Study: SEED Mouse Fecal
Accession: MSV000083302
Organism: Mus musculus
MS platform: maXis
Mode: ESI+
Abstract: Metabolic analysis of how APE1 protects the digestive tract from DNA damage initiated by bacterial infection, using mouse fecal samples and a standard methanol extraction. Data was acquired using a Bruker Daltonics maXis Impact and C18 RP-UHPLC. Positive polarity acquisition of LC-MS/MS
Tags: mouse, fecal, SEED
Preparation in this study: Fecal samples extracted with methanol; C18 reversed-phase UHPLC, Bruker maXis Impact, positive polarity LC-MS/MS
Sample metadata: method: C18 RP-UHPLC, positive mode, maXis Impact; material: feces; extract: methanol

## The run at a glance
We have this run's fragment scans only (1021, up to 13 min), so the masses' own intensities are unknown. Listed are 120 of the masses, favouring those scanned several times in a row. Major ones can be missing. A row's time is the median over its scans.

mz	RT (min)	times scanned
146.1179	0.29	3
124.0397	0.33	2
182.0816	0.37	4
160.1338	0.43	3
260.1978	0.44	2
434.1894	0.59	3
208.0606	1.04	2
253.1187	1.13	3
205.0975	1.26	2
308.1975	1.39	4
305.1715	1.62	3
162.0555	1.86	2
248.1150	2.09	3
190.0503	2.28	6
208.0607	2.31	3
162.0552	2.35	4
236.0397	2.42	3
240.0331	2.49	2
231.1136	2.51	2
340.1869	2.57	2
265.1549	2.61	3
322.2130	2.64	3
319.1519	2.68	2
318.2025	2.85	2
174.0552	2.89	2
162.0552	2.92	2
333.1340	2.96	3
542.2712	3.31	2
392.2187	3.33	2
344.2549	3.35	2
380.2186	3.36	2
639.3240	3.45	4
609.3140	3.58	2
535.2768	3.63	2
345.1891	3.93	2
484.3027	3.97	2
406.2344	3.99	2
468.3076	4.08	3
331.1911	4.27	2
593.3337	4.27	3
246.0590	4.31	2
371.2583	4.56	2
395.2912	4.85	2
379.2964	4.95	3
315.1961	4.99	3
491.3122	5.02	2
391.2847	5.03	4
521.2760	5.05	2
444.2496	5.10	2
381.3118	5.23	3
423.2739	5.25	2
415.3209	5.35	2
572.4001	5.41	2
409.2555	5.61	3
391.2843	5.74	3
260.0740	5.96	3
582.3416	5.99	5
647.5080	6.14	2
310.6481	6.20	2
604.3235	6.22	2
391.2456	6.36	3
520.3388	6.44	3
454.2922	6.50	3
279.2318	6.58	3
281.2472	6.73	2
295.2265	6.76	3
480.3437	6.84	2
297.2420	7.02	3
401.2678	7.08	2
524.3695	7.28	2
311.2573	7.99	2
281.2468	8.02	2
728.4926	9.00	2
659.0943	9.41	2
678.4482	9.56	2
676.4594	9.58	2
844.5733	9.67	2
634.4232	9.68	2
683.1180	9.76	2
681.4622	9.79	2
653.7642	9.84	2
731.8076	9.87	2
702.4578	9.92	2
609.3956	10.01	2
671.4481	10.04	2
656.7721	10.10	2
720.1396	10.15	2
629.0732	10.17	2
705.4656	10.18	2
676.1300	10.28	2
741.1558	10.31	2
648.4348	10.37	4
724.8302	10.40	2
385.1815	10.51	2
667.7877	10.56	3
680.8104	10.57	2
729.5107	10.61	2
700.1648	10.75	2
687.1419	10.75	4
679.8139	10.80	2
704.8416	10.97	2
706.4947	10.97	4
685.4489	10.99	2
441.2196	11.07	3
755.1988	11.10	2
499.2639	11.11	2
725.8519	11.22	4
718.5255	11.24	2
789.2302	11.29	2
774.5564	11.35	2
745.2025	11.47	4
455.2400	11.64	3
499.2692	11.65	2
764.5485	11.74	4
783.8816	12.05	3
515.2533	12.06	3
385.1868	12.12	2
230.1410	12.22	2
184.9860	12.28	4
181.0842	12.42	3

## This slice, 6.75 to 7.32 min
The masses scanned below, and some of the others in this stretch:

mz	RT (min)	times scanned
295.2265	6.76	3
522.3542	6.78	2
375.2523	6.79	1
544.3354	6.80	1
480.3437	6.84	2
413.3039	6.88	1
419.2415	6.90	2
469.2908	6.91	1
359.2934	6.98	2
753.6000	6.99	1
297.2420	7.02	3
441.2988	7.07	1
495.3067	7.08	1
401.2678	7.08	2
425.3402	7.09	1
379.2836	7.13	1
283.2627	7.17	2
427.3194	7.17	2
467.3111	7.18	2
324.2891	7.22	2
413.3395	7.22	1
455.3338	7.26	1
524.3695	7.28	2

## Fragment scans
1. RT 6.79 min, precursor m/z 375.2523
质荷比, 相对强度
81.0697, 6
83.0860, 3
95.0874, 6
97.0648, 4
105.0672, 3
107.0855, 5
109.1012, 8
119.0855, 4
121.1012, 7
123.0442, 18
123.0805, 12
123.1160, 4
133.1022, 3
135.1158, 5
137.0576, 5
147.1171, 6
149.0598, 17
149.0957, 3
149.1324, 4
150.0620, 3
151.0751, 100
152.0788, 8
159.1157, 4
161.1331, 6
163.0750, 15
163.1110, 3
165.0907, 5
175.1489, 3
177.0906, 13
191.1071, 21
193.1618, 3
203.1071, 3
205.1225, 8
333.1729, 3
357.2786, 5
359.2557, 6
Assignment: [M+H]+ of C23H34O4; best candidate, uncertain: CC(=CCCC1(C)CCc2cc(O)c(C)c(C)c2O1)CCCC(C)C(=O)O.
Assigned peaks: 205.1225 C13H17O2+ | 191.1071 C12H15O2+ | 177.0906 C11H13O2+ | 165.0907 C10H13O2+ | 163.0750 C10H11O2+ | 161.1331 C12H17+ | 151.0751 C9H11O2+ | 149.1324 C11H17+ | 149.0598 C9H9O2+ | 147.1171 C11H15+ | 135.1158 C10H15+ | 123.0805 C8H11O+ | 123.0442 C7H7O2+ | 121.1012 C9H13+ | 119.0855 C9H11+ | 109.1012 C8H13+ | 107.0855 C8H11+ | 81.0697 C6H9+
Structure candidates for C23H34O4 [M+H]+, most likely first: 0.55 CC(=CCCC1(C)CCc2cc(O)c(C)c(C)c2O1)CCCC(C)C(=O)O | 0.45 not listed

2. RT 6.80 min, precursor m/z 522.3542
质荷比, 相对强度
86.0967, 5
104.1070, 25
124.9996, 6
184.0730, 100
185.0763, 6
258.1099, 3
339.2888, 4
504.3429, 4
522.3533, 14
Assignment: Level 3: LPC 18:1 | C26H52NO7P | [M+H]+.
Assigned peaks: 522.3533 precursor | 504.3429 C26H51NO6P+ | 184.0730 C5H15NO4P+ | 124.9996 C2H6O4P+ | 104.1070 C5H14NO+ | 86.0967 C5H12N+

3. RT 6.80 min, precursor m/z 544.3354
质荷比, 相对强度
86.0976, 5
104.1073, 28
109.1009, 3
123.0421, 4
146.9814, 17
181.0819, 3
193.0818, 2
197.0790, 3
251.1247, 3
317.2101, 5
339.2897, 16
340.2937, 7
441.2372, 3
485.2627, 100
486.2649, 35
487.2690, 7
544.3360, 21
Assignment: Appears at about the same time as scan 2, and the two masses fit one molecule, C26H52NO7P, as [M+H]+ there and [M+Na]+ here. So this ion is probably C26H52NNaO7P+.
Assigned peaks: 544.3360 precursor | 485.2627 C23H43NaO7P+ | 146.9814 C2H5NaO4P+ | 104.1073 C5H14NO+ | 86.0976 C5H12N+

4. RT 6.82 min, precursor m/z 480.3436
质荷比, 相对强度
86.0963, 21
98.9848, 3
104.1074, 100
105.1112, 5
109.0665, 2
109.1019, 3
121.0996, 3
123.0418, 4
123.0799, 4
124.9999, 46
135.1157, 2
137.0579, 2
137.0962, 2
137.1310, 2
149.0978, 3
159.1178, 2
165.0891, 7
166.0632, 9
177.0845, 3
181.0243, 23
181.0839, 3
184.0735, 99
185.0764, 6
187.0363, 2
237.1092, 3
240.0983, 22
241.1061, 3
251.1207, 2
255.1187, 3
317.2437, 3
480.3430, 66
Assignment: Composition C24H51NO6P+; not identified further. Class: Glycerophospholipids.
Assigned peaks: 480.3430 precursor | 240.0983 C8H19NO5P+ | 184.0735 C5H15NO4P+ | 166.0632 C5H13NO3P+ | 124.9999 C2H6O4P+ | 104.1074 C5H14NO+ | 86.0963 C5H12N+

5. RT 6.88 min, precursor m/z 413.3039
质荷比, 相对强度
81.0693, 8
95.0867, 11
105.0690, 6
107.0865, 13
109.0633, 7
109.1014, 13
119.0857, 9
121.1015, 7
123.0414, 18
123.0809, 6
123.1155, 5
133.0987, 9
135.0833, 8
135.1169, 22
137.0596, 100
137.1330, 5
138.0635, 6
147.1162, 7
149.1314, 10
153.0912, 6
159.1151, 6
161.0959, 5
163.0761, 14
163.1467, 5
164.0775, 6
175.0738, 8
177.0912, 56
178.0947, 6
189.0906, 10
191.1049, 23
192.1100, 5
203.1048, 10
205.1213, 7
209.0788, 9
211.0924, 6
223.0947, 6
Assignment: Composition C27H41O3+; not identified further. Class: Prenol lipids.
Assigned peaks: 205.1213 C13H17O2+ | 189.0906 C12H13O2+ | 177.0912 C11H13O2+ | 163.0761 C10H11O2+ | 161.0959 C11H13O+ | 153.0912 C9H13O2+ | 149.1314 C11H17+ | 147.1162 C11H15+ | 137.1330 C10H17+ | 137.0596 C8H9O2+ | 135.1169 C10H15+ | 123.0809 C8H11O+ | 121.1015 C9H13+ | 119.0857 C9H11+ | 109.1014 C8H13+ | 107.0865 C8H11+ | 105.0690 C8H9+ | 95.0867 C7H11+ | 81.0693 C6H9+
Structure candidates for C27H40O3 [M+H]+, most likely first: 0.18 CC(=CCCC1(C)CCc2cc(O)cc(C)c2O1)CCC=C(C)CCC(=O)C(C)C | 0.09 CC(=CCCC1(C)CCc2cc(O)cc(C)c2O1)CCCC(C)C(=O)C=CC(C)C | 0.06 CC(C)=CC(O)CC(C)=CCCC(C)=CCCC1(C)CCc2cc(O)cc(C)c2O1 | 0.05 CC(=CCCC1(C)CCc2cc(O)cc(C)c2O1)CCC=C(C)CCC1OC1(C)C | 0.03 CC(=CCCC(C)=CCCC(C)=CCCC1(C)CCc2cc(O)cc(C)c2O1)CO | 0.59 not listed

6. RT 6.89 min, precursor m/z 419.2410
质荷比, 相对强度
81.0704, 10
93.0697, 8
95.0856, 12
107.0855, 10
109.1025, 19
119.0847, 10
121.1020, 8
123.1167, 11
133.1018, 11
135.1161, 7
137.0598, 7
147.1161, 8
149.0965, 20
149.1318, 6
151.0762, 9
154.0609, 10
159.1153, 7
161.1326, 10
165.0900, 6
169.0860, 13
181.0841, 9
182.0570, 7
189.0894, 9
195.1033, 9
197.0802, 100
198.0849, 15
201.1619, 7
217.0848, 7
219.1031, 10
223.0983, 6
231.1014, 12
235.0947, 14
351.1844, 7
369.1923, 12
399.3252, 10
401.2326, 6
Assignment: Composition C24H35O6+; not identified further. Class: Prenol lipids.
Assigned peaks: 401.2326 C24H33O5+ | 231.1014 C14H15O3+ | 223.0983 C12H15O4+ | 219.1031 C13H15O3+ | 217.0848 C13H13O3+ | 197.0802 C10H13O4+ | 195.1033 C11H15O3+ | 169.0860 C9H13O3+ | 165.0900 C10H13O2+ | 161.1326 C12H17+ | 151.0762 C9H11O2+ | 149.1318 C11H17+ | 149.0965 C10H13O+ | 147.1161 C11H15+ | 137.0598 C8H9O2+ | 135.1161 C10H15+ | 133.1018 C10H13+ | 123.1167 C9H15+ | 121.1020 C9H13+ | 119.0847 C9H11+ | 109.1025 C8H13+ | 107.0855 C8H11+ | 95.0856 C7H11+ | 93.0697 C7H9+ | 81.0704 C6H9+

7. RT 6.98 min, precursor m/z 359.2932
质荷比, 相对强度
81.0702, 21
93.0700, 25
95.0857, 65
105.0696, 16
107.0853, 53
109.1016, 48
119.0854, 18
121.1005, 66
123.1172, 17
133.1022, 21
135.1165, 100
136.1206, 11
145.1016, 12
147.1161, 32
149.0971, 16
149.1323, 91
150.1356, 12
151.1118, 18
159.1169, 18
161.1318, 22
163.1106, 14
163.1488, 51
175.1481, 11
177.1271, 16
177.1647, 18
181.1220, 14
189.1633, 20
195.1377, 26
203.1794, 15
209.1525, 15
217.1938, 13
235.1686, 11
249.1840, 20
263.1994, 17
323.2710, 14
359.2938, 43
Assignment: Composition C24H39O2+; not identified further. Class: Steroids and steroid derivatives.
Assigned peaks: 359.2938 precursor | 263.1994 C17H27O2+ | 249.1840 C16H25O2+ | 235.1686 C15H23O2+ | 217.1938 C16H25+ | 209.1525 C13H21O2+ | 203.1794 C15H23+ | 195.1377 C12H19O2+ | 189.1633 C14H21+ | 181.1220 C11H17O2+ | 177.1647 C13H21+ | 177.1271 C12H17O+ | 175.1481 C13H19+ | 163.1488 C12H19+ | 163.1106 C11H15O+ | 161.1318 C12H17+ | 159.1169 C12H15+ | 151.1118 C10H15O+ | 149.1323 C11H17+ | 149.0971 C10H13O+ | 147.1161 C11H15+ | 145.1016 C11H13+ | 135.1165 C10H15+ | 133.1022 C10H13+ | 123.1172 C9H15+ | 121.1005 C9H13+ | 119.0854 C9H11+ | 109.1016 C8H13+ | 107.0853 C8H11+ | 105.0696 C8H9+ | 95.0857 C7H11+ | 93.0700 C7H9+ | 81.0702 C6H9+

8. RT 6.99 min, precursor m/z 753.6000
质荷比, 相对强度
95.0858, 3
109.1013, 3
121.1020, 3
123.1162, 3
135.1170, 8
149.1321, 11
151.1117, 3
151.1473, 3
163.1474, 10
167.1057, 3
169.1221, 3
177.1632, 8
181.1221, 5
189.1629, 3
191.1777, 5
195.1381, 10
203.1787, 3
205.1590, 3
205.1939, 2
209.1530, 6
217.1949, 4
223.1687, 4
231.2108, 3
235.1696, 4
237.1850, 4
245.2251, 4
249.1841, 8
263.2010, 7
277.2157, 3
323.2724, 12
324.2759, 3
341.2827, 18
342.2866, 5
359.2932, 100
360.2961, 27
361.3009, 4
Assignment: Composition C48H81O6+; not identified further.
Assigned peaks: 359.2932 C24H39O2+ | 341.2827 C24H37O+ | 323.2724 C24H35+ | 263.2010 C17H27O2+ | 249.1841 C16H25O2+ | 245.2251 C18H29+ | 235.1696 C15H23O2+ | 209.1530 C13H21O2+ | 195.1381 C12H19O2+ | 181.1221 C11H17O2+ | 177.1632 C13H21+ | 163.1474 C12H19+ | 149.1321 C11H17+ | 135.1170 C10H15+

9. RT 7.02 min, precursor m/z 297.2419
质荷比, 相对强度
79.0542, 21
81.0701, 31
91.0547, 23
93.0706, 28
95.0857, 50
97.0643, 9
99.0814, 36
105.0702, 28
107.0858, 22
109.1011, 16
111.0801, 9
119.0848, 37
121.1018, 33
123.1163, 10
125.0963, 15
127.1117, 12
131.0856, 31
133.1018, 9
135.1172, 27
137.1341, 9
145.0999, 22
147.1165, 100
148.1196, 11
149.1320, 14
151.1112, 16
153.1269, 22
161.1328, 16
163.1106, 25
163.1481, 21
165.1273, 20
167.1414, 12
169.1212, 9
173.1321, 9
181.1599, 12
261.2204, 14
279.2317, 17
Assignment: Composition C18H33O3+; not identified further.
Assigned peaks: 279.2317 C18H31O2+ | 261.2204 C18H29O+ | 181.1599 C12H21O+ | 169.1212 C10H17O2+ | 165.1273 C11H17O+ | 163.1481 C12H19+ | 163.1106 C11H15O+ | 161.1328 C12H17+ | 153.1269 C10H17O+ | 151.1112 C10H15O+ | 149.1320 C11H17+ | 147.1165 C11H15+ | 135.1172 C10H15+ | 133.1018 C10H13+ | 131.0856 C10H11+ | 127.1117 C8H15O+ | 125.0963 C8H13O+ | 123.1163 C9H15+ | 121.1018 C9H13+ | 119.0848 C9H11+ | 111.0801 C7H11O+ | 109.1011 C8H13+ | 107.0858 C8H11+ | 105.0702 C8H9+ | 99.0814 C6H11O+ | 97.0643 C6H9O+ | 95.0857 C7H11+ | 93.0706 C7H9+ | 91.0547 C7H7+ | 81.0701 C6H9+ | 79.0542 C6H7+

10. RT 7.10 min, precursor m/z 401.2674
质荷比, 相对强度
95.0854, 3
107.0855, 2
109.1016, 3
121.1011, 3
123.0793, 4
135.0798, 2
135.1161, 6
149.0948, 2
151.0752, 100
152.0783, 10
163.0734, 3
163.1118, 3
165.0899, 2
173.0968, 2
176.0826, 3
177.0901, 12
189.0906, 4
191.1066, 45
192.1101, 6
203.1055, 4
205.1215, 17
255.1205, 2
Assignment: [M+H]+ of C25H36O4; best candidate, uncertain: 11'-carboxy-gamma-tocotrienol, CC(=CCCC1(C)CCc2cc(O)c(C)c(C)c2O1)CCC=C(C)CCC(=O)O.
Assigned peaks: 205.1215 C13H17O2+ | 203.1055 C13H15O2+ | 191.1066 C12H15O2+ | 177.0901 C11H13O2+ | 151.0752 C9H11O2+ | 135.1161 C10H15+
Structure candidates for C25H36O4 [M+H]+, most likely first: 0.57 11'-carboxy-gamma-tocotrienol, CC(=CCCC1(C)CCc2cc(O)c(C)c(C)c2O1)CCC=C(C)CCC(=O)O | 0.43 not listed

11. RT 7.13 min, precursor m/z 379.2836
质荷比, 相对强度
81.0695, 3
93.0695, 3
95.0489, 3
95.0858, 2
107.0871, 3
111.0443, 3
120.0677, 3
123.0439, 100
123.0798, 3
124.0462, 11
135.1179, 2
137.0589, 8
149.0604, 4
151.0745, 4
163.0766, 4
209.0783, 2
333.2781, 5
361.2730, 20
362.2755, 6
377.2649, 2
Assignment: Composition C23H39O4+; not identified further. A better scan would help confirm this.
Assigned peaks: 361.2730 C23H37O3+ | 333.2781 C22H37O2+ | 149.0604 C9H9O2+ | 137.0589 C8H9O2+ | 123.0439 C7H7O2+

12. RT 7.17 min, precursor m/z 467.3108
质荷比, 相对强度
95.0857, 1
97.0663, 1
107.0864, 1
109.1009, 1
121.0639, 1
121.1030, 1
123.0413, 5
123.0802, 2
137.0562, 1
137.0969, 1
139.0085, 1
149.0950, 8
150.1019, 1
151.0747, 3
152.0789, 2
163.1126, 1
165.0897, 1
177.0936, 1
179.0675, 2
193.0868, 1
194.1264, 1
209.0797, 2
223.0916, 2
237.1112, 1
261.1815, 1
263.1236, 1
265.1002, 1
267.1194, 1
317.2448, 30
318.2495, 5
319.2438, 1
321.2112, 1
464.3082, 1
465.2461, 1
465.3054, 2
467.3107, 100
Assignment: Candidate ion formulas, none certain: C25H43N2O6+, score 0.22.

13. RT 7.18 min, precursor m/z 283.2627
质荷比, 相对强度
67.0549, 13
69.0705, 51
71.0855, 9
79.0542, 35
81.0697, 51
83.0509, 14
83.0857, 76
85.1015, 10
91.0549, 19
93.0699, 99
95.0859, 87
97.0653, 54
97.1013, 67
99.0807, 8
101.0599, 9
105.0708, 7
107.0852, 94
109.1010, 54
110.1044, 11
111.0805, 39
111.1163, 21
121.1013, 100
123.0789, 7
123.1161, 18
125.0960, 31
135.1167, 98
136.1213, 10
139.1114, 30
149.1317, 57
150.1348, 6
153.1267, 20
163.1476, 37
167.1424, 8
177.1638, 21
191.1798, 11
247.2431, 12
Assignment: Ion C18H35O2+, likely [M+H]+ of C18H34O2; structure open. Class: Fatty Acyls.
Assigned peaks: 247.2431 C18H31+ | 167.1424 C11H19O+ | 153.1267 C10H17O+ | 149.1317 C11H17+ | 139.1114 C9H15O+ | 135.1167 C10H15+ | 125.0960 C8H13O+ | 123.1161 C9H15+ | 121.1013 C9H13+ | 111.1163 C8H15+ | 111.0805 C7H11O+ | 109.1010 C8H13+ | 107.0852 C8H11+ | 105.0708 C8H9+ | 101.0599 C5H9O2+ | 99.0807 C6H11O+ | 97.1013 C7H13+ | 97.0653 C6H9O+ | 95.0859 C7H11+ | 93.0699 C7H9+ | 91.0549 C7H7+ | 85.1015 C6H13+ | 83.0857 C6H11+ | 81.0697 C6H9+ | 79.0542 C6H7+ | 71.0855 C5H11+ | 69.0705 C5H9+ | 67.0549 C5H7+

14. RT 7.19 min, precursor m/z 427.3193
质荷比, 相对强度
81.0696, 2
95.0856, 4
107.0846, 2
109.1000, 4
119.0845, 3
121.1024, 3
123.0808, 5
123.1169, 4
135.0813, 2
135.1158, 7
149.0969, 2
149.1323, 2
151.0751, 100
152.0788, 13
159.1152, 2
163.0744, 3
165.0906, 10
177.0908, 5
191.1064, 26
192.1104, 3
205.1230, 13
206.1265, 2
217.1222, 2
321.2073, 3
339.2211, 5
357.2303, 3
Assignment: Tentative composition C28H43O3+. Class: Prenol lipids.
Assigned peaks: 205.1230 C13H17O2+ | 191.1064 C12H15O2+ | 177.0908 C11H13O2+ | 165.0906 C10H13O2+ | 151.0751 C9H11O2+ | 135.1158 C10H15+ | 123.1169 C9H15+ | 123.0808 C8H11O+
Structure candidates for C28H42O3 [M+H]+, most likely first: 0.30 13'-Hydroxy-gamma-tocotrienol, CC(=CCCC(C)=CCCC(C)=CCCC1(C)CCc2cc(O)c(C)c(C)c2O1)CO | 0.70 not listed

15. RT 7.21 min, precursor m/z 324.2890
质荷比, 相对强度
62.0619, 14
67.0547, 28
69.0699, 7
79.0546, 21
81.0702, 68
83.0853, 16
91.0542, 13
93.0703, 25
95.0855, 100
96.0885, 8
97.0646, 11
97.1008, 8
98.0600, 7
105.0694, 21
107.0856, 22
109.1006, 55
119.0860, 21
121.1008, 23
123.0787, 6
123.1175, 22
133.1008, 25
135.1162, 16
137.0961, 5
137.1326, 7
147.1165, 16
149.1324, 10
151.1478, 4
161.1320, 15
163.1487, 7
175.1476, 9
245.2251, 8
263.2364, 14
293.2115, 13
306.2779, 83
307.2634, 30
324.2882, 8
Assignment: Composition C20H38NO2+; not identified further.
Assigned peaks: 324.2882 precursor | 307.2634 C20H35O2+ | 306.2779 C20H36NO+ | 263.2364 C18H31O+ | 245.2251 C18H29+ | 175.1476 C13H19+ | 163.1487 C12H19+ | 161.1320 C12H17+ | 151.1478 C11H19+ | 149.1324 C11H17+ | 147.1165 C11H15+ | 137.1326 C10H17+ | 137.0961 C9H13O+ | 135.1162 C10H15+ | 133.1008 C10H13+ | 123.1175 C9H15+ | 121.1008 C9H13+ | 119.0860 C9H11+ | 109.1006 C8H13+ | 107.0856 C8H11+ | 105.0694 C8H9+ | 98.0600 C5H8NO+ | 97.1008 C7H13+ | 97.0646 C6H9O+ | 95.0855 C7H11+ | 93.0703 C7H9+ | 91.0542 C7H7+ | 83.0853 C6H11+ | 81.0702 C6H9+ | 79.0546 C6H7+ | 69.0699 C5H9+ | 67.0547 C5H7+

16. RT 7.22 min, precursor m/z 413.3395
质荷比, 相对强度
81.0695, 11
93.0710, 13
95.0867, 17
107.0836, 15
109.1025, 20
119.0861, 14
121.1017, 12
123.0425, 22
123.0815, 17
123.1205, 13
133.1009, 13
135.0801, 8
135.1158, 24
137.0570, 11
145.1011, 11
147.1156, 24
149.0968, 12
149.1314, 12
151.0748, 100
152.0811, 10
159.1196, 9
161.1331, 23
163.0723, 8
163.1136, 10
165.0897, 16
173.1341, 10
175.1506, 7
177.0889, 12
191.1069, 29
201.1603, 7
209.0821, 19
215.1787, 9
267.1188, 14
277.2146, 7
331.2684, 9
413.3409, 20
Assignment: Composition C28H45O2+; not identified further. A better scan would help confirm this.
Assigned peaks: 413.3409 precursor | 277.2146 C18H29O2+ | 215.1787 C16H23+ | 191.1069 C12H15O2+ | 173.1341 C13H17+ | 161.1331 C12H17+ | 151.0748 C9H11O2+ | 149.0968 C10H13O+ | 145.1011 C11H13+ | 135.1158 C10H15+ | 135.0801 C9H11O+ | 133.1009 C10H13+ | 123.0815 C8H11O+ | 121.1017 C9H13+ | 119.0861 C9H11+ | 109.1025 C8H13+ | 95.0867 C7H11+ | 93.0710 C7H9+ | 81.0695 C6H9+

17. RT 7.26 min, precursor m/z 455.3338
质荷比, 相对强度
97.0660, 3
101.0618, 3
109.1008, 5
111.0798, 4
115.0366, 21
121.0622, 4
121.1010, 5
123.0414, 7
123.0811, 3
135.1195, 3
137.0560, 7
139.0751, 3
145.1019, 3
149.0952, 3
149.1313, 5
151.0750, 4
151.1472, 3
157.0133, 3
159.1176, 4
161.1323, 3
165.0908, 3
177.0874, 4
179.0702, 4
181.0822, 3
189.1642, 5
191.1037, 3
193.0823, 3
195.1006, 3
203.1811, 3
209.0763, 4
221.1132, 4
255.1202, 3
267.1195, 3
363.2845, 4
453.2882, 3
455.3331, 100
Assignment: Tentative composition C24H48NaO6+. A better scan would help confirm this.
Assigned peaks: 455.3331 precursor | 363.2845 C21H40NaO3+ | 255.1202 C11H20NaO5+ | 203.1811 C15H23+ | 189.1642 C14H21+ | 165.0908 C10H13O2+ | 161.1323 C12H17+ | 159.1176 C12H15+ | 151.0750 C9H11O2+ | 145.1019 C11H13+ | 139.0751 C8H11O2+ | 123.0811 C8H11O+ | 123.0414 C5H8NaO2+ | 121.1010 C9H13+ | 121.0622 C6H10NaO+ | 115.0366 C3H8NaO3+ | 111.0798 C7H11O+ | 109.1008 C8H13+ | 97.0660 C6H9O+

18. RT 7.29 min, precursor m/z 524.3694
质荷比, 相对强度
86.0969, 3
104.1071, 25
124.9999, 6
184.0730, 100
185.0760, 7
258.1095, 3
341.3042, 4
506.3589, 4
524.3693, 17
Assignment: Level 3: LPC 18:0 | C26H54NO7P | [M+H]+.
Assigned peaks: 524.3693 precursor | 341.3042 C21H41O3+ | 184.0730 C5H15NO4P+ | 124.9999 C2H6O4P+ | 104.1071 C5H14NO+

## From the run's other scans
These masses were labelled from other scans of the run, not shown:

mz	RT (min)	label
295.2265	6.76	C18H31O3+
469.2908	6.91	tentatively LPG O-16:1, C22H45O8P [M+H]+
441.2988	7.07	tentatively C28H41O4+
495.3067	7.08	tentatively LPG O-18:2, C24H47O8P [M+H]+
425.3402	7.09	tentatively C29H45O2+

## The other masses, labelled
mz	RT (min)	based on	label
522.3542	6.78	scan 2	LPC 18:1, C26H52NO7P [M+H]+
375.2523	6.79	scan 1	tentatively CC(=CCCC1(C)CCc2cc(O)c(C)c(C)c2O1)CCCC(C)C(=O)O, C23H34O4 [M+H]+
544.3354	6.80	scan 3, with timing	probably [M+Na]+ of the molecule that gives 522.3542 (LPC 18:1)
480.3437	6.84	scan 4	C24H51NO6P+
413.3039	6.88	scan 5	C27H41O3+
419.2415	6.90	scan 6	C24H35O6+
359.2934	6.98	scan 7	C24H39O2+
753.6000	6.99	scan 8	C48H81O6+
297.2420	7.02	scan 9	C18H33O3+
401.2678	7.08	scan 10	tentatively 11'-carboxy-gamma-tocotrienol, C25H36O4 [M+H]+
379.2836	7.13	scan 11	probably C23H39O4+
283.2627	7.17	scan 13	probably C18H34O2 [M+H]+
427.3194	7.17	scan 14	tentatively C28H43O3+
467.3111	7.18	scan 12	unknown
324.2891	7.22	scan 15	C20H38NO2+
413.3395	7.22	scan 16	probably C28H45O2+
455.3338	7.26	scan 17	tentatively C24H48NaO6+
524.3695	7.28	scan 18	LPC 18:0, C26H54NO7P [M+H]+

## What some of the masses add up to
- At 6.78 min, 2 masses probably come from one molecule, LPC 18:1 (C26H52NO7P): 522.3542 [M+H]+ and 544.3354 [M+Na]+.